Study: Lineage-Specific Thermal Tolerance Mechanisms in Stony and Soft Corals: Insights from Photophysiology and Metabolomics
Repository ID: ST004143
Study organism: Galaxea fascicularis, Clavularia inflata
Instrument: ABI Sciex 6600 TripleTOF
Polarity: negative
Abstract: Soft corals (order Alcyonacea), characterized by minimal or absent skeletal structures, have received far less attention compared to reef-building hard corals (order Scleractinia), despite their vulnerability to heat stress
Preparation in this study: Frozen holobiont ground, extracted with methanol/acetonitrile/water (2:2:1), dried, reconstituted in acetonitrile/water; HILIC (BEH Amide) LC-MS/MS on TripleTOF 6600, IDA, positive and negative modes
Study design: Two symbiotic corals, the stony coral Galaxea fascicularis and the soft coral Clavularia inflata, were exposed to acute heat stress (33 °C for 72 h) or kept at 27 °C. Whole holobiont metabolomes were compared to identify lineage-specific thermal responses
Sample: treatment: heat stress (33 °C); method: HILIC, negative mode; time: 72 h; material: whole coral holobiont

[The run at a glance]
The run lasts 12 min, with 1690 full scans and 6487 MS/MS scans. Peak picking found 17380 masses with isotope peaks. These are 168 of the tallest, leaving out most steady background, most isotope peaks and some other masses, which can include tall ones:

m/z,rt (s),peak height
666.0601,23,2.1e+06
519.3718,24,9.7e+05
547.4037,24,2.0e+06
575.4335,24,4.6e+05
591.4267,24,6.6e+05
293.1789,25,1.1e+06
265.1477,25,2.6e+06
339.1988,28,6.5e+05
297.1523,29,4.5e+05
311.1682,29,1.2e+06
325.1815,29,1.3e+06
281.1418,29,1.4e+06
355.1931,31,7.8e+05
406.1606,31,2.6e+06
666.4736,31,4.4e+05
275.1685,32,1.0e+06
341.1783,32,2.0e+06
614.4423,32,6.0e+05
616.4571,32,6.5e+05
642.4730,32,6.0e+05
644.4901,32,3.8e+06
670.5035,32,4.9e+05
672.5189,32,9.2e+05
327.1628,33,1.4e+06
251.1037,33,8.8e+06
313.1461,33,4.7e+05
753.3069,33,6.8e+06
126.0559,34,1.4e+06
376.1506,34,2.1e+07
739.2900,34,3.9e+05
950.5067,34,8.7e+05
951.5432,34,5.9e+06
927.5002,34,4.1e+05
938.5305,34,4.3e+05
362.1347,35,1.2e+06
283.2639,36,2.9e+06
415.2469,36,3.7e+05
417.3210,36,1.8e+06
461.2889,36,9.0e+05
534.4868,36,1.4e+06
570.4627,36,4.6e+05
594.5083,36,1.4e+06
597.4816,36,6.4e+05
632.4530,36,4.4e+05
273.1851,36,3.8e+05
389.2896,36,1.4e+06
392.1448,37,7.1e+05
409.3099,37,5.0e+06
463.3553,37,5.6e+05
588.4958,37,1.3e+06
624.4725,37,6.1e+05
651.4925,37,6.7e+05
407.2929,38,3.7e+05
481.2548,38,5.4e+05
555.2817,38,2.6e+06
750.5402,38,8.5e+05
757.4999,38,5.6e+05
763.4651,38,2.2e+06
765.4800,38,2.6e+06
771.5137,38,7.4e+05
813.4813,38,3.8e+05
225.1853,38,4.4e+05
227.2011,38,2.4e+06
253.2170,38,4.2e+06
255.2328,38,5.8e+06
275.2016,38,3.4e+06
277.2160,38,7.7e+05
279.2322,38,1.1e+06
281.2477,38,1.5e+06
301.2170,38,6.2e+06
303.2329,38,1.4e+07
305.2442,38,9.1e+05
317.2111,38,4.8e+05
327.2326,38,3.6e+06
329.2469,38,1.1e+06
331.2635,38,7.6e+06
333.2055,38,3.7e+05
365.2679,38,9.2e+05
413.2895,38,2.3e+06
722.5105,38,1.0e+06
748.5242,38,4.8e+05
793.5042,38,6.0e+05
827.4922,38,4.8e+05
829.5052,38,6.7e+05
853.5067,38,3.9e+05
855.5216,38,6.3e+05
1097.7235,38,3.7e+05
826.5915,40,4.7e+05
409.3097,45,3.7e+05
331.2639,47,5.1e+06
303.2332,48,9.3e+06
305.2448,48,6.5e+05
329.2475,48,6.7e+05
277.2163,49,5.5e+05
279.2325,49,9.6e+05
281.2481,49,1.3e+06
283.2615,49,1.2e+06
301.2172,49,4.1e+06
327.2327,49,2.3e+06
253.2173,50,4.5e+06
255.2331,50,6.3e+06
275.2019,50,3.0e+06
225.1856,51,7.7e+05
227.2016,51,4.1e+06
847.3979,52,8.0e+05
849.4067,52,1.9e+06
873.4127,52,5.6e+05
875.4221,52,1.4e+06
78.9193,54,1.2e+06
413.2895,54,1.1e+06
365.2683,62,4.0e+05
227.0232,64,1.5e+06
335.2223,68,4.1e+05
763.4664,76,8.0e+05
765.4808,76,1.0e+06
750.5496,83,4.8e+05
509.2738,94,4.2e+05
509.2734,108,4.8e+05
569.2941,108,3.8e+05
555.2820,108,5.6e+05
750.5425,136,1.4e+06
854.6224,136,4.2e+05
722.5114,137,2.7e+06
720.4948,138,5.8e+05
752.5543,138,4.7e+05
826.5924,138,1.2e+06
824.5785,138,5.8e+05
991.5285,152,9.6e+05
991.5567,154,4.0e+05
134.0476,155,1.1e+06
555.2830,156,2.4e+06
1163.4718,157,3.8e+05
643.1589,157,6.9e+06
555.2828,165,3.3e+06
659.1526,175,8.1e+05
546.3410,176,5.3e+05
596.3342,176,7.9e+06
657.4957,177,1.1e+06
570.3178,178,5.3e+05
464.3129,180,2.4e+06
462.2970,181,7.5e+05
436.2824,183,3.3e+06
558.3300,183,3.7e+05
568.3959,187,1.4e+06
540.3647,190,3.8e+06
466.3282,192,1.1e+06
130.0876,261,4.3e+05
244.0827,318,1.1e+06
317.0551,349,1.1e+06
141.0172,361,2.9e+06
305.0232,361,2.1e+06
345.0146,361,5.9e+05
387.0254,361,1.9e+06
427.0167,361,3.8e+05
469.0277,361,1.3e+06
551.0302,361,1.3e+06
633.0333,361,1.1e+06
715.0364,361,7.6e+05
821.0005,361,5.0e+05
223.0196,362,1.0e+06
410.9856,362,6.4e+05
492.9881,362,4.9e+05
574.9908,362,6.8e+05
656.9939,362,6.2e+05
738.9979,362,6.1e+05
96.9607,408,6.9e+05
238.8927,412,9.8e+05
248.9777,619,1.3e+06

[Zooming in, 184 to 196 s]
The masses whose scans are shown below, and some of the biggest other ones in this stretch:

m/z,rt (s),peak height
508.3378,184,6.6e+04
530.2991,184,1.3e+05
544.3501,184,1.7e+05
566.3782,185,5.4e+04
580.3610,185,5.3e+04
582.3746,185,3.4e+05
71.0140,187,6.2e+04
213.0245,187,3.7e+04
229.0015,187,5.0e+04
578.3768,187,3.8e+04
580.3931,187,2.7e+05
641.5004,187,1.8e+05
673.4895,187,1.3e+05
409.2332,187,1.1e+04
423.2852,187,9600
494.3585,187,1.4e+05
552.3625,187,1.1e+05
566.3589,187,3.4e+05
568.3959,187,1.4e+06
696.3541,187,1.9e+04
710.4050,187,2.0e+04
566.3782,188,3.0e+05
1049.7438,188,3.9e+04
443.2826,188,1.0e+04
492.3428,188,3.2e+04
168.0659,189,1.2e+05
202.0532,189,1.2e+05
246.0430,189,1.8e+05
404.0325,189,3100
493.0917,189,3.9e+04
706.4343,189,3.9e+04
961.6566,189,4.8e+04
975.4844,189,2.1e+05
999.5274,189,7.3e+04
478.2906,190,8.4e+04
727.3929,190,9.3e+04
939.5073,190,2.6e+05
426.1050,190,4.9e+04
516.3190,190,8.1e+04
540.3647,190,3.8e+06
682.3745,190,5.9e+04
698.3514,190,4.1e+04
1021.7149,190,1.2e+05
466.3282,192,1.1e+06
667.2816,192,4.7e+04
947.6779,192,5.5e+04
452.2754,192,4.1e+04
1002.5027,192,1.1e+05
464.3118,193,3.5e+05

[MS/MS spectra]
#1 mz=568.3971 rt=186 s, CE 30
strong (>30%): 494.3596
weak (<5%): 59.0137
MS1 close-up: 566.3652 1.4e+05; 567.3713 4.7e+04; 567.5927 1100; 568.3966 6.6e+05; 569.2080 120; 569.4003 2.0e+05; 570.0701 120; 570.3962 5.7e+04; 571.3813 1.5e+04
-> Likely formula C26H56NO6P ([M+CH3COO]-, ion C28H59NO8P-). Likely class: Glycerophospholipids.
Annotated peaks:
- m/z 494.3596 C25H53NO6P-

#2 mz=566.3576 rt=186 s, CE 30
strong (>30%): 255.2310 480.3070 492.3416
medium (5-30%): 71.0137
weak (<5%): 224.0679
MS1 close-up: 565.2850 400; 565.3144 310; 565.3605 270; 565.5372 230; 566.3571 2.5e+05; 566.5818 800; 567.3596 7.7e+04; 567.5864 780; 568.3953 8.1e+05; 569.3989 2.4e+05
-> Ranked ion formulas (unconfirmed): C31H53NO6P-, score 0.64. Top candidate: [M-H]- of C31H54NO6P. Under C31H53NO6P-: peaks explained: 255.2310 C16H31O2-, 71.0137 C3H3O2-.

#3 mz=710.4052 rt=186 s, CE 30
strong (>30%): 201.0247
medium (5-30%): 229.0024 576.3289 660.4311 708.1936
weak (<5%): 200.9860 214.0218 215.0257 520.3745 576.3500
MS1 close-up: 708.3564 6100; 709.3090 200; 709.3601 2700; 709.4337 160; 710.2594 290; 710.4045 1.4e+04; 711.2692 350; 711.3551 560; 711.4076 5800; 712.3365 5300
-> Ranked ion formulas (unconfirmed): C34H64NO12S-, score 0.12.

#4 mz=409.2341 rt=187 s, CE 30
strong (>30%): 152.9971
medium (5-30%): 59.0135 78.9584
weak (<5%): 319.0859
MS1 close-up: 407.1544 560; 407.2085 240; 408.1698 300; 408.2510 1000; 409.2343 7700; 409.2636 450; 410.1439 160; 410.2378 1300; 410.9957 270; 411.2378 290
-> Likely formula C19H39O7P ([M-H]-, ion C19H38O7P-).
Annotated peaks:
- m/z 59.0135 C2H3O2-
- m/z 78.9584 O3P-
- m/z 152.9971 C3H6O5P-

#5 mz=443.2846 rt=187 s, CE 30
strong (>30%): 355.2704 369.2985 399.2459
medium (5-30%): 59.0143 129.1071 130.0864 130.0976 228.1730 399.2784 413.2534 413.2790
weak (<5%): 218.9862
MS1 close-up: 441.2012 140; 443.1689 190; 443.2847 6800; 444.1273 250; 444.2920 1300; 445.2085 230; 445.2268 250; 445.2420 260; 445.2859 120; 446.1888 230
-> Small ions: 59.0143 C2H3O2-. Ranked ion formulas (unconfirmed): C21H39N4O6-, score 0.10.

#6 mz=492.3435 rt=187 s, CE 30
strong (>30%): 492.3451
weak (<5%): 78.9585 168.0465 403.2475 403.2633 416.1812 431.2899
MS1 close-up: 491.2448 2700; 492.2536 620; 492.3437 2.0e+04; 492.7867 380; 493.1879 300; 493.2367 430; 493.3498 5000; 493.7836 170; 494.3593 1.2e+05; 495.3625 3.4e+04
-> Tentative composition C25H51NO6P-.
Candidates for C25H52NO6P [M-H]-, with the chance of each:
- 0.14 CCCCCCCCCCCCCCCCC=COCC(O)COP(=O)(O)OCCN(C)C
- 0.86 something else
Annotated peaks:
- m/z 78.9585 O3P-
- m/z 403.2633 C21H40O5P-
- m/z 431.2899 C23H44O5P-
- m/z 492.3451 C25H51NO6P- precursor

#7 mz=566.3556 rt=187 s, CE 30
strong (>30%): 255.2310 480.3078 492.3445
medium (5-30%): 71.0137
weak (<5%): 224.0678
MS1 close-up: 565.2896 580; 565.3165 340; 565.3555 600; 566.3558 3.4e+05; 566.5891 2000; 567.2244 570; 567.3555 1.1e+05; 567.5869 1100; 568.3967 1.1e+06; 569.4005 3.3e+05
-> Small ions: 71.0137 C3H3O2-. Ranked ion formulas (unconfirmed): C31H53NO6P-, score 0.41.

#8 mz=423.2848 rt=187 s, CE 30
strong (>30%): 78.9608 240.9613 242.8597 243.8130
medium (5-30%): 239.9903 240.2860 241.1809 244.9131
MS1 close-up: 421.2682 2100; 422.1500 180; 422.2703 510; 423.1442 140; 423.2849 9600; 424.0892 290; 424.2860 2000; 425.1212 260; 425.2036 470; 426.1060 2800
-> Tentative composition C21H44O6P-. Possibly formed in the source.

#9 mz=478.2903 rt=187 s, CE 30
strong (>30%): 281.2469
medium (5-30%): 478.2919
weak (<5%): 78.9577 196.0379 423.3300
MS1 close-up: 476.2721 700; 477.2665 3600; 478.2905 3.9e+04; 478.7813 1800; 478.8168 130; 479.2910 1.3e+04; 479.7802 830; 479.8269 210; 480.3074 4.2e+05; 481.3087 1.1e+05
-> A weak lead: LPE 18:1, C23H46NO7P, [M-H]-.
Annotated peaks:
- m/z 281.2469 C18H33O2-
- m/z 478.2919 C23H45NO7P- precursor

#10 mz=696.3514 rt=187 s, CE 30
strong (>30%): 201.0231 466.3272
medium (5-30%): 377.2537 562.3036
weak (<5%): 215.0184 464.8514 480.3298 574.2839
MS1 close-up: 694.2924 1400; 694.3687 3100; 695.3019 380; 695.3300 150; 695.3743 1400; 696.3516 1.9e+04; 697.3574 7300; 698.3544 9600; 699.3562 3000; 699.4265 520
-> Ranked ion formulas (unconfirmed): C42H50NO8-, score 0.19.

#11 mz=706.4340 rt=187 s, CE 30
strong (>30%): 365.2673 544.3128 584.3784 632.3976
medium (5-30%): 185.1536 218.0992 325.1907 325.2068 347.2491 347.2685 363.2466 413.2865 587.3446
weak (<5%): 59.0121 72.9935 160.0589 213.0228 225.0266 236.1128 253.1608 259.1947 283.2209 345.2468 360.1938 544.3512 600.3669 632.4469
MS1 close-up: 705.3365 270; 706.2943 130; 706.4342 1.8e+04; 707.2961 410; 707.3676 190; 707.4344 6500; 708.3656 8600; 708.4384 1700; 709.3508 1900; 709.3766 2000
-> Ranked ion formulas (unconfirmed): C35H64NO13-, score 0.52. Under C35H64NO13-: fragment formulas: 632.3976 C32H58NO11-, 587.3446 C30H51O11-, 584.3784 C31H54NO9-, 544.3128 C27H46NO10-, 413.2865 C23H41O6-, 365.2673 C22H37O4-, 253.1608 C18H21O-, 225.0266 C6H9O9-, 218.0992 C16H12N-, 185.1536 C11H21O2-.

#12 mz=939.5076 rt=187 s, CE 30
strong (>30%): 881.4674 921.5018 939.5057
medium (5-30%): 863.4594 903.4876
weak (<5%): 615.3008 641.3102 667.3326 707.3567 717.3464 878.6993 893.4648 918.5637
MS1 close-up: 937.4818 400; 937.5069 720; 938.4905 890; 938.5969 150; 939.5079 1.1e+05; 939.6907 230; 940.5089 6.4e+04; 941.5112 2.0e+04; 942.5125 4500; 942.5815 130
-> Mass differences fit H2O to 921.5018, 2 H2O to 903.4876.

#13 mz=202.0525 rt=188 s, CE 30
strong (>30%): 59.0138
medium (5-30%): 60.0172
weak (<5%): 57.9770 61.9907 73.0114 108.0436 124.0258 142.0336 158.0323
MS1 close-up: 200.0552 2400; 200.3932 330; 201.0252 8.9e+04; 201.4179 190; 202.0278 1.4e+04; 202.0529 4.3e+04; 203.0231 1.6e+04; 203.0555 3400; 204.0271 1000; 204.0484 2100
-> Small ions: 59.0138 C2H3O2-. Ranked ion formulas (unconfirmed): C8H12NO3S-, score 0.89; C11H8NO3-, score 0.09. Top candidate: [M-H]- of C8H13NO3S.

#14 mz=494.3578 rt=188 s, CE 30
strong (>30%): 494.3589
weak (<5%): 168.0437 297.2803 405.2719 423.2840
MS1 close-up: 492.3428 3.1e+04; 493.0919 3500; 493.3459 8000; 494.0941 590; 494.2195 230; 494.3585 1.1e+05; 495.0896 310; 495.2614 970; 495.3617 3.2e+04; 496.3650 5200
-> Comes out with scan 1, whose fragments include this mass, so it may be a piece formed before the scan. Going by this scan only: Tentative composition C25H53NO6P-.
Candidates for C25H54NO6P [M-H]-, with the chance of each:
- 0.15 CCCCCCCCCCCCCCCCCCOCC(O)COP(=O)(O)OCCN(C)C
- 0.85 something else
Annotated peaks:
- m/z 297.2803 C19H37O2-
- m/z 405.2719 C21H42O5P-
- m/z 423.2840 C21H44O6P-
- m/z 494.3589 C25H53NO6P- precursor

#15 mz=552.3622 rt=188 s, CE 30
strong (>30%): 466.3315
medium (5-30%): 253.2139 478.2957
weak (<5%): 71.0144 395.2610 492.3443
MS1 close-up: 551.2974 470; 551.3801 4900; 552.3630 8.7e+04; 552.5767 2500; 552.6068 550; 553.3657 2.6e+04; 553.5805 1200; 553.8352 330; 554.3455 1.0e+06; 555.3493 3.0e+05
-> Ranked ion formulas (unconfirmed): C27H55NO8P-, score 0.62. Under C27H55NO8P-: assigned ions: 478.2957 C23H45NO7P-, 466.3315 C23H49NO6P-, 253.2139 C16H29O2-, 71.0144 C3H3O2-.

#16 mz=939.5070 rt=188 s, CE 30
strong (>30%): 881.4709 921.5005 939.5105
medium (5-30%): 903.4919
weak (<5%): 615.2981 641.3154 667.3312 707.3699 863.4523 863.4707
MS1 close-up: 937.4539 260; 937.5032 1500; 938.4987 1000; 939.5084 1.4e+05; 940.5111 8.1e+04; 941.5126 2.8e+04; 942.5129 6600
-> Mass differences fit H2O to 921.5005, 2 H2O to 903.4919.

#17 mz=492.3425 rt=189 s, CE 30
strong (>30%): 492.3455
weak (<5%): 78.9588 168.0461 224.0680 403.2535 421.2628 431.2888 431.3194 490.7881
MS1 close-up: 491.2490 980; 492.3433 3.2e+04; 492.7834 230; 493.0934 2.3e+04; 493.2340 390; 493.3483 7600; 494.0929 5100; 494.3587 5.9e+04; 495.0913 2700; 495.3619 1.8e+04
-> Tentative composition C25H51NO6P-. A better scan would help confirm this.
Annotated peaks:
- m/z 78.9588 O3P-
- m/z 224.0680 C7H15NO5P-
- m/z 431.2888 C23H44O5P-
- m/z 492.3455 C25H51NO6P- precursor

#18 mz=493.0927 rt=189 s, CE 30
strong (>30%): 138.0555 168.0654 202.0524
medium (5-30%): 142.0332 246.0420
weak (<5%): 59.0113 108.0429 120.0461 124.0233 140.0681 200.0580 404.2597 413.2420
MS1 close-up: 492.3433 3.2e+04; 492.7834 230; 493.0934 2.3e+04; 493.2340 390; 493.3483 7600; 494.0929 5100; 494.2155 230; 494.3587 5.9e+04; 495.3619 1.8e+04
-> Tentative composition C18H25N2O10S2-.
Annotated peaks:
- m/z 120.0461 C7H6NO-
- m/z 138.0555 C7H8NO2-
- m/z 142.0332 C6H8NOS-
- m/z 168.0654 C8H10NO3-

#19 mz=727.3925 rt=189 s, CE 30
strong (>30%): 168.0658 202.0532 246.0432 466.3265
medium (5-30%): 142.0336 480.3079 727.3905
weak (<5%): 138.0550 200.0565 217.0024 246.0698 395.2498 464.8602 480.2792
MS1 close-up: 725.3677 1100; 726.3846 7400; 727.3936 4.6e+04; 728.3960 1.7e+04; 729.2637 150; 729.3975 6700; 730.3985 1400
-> Unknown.

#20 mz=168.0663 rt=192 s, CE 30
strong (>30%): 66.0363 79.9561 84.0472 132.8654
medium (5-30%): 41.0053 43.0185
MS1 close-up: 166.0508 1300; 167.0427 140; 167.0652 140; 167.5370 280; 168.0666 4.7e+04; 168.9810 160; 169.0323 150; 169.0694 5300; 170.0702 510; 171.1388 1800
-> Likely formula C8H11NO3 ([M-H]-, ion C8H10NO3-). A better scan would help confirm this.
Candidates for C8H11NO3 [M-H]-, with the chance of each:
- 0.07 6-Acetyl-2,3-dihydro-2-(hydroxymethyl)-4(1H)-pyridinone, CC(=O)C1=CC(=O)CC(CO)N1
- 0.04 CCc1c(O)cc(C)n(O)c1=O (in silico)
- 0.04 MR93B, CC(O)C(=Cc1cocn1)CO
- 0.03 1-[5-(hydroxyiminomethyl)furan-2-yl]propan-1-ol, CCC(O)c1ccc(C=NO)o1
- 0.82 something else
Annotated peaks:
- m/z 43.0185 C2H3O-
- m/z 66.0363 C4H4N-
- m/z 84.0472 C4H6NO-

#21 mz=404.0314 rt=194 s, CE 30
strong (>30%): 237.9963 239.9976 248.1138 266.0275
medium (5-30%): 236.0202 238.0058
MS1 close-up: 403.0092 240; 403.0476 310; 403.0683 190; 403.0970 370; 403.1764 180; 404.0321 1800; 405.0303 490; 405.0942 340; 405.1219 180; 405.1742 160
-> No annotation.

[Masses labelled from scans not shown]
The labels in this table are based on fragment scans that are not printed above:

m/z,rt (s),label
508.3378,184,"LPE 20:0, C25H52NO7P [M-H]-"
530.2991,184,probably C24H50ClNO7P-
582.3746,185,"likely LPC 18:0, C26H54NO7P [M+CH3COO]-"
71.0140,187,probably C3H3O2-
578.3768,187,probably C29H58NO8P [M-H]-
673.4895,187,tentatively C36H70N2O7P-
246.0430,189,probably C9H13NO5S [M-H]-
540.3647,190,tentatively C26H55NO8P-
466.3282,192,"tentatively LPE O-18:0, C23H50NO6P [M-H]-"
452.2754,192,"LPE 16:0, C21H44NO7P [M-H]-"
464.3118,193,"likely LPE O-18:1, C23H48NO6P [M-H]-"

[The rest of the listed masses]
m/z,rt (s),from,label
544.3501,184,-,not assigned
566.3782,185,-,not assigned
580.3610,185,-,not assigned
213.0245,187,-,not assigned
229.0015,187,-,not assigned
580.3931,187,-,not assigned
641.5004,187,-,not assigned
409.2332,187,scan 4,probably C19H39O7P [M-H]-
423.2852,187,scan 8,tentatively C21H44O6P-
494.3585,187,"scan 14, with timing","C25H53NO6P-, probably an in-source fragment of the molecule that gives 568.3959 (C26H56NO6P)"
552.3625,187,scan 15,not assigned
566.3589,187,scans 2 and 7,not assigned
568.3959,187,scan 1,probably C26H56NO6P [M+CH3COO]-
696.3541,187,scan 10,not assigned
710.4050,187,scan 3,not assigned
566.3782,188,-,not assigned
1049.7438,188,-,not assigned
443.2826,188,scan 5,not assigned
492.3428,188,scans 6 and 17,tentatively C25H51NO6P-
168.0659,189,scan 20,probably C8H11NO3 [M-H]-
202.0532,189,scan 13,not assigned
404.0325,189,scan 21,not assigned
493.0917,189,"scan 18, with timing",probably [2M-H]- of the molecule that gives 246.0430 (C9H13NO5S)
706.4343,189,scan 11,not assigned
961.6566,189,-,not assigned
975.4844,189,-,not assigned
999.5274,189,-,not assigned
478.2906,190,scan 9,"tentatively LPE 18:1, C23H46NO7P [M-H]-"
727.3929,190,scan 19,not assigned
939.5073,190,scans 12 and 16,not assigned
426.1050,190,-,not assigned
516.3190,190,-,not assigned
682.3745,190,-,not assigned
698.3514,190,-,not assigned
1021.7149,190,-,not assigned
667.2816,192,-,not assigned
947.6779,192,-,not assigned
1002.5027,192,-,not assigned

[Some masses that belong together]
- At 187 s, 2 masses probably come from one molecule, C26H56NO6P: 568.3959 [M+CH3COO]- and 494.3585 fragment.
- At 189 s, 2 masses probably come from one molecule, C9H13NO5S: 246.0430 [M-H]- and 493.0917 [2M-H]-.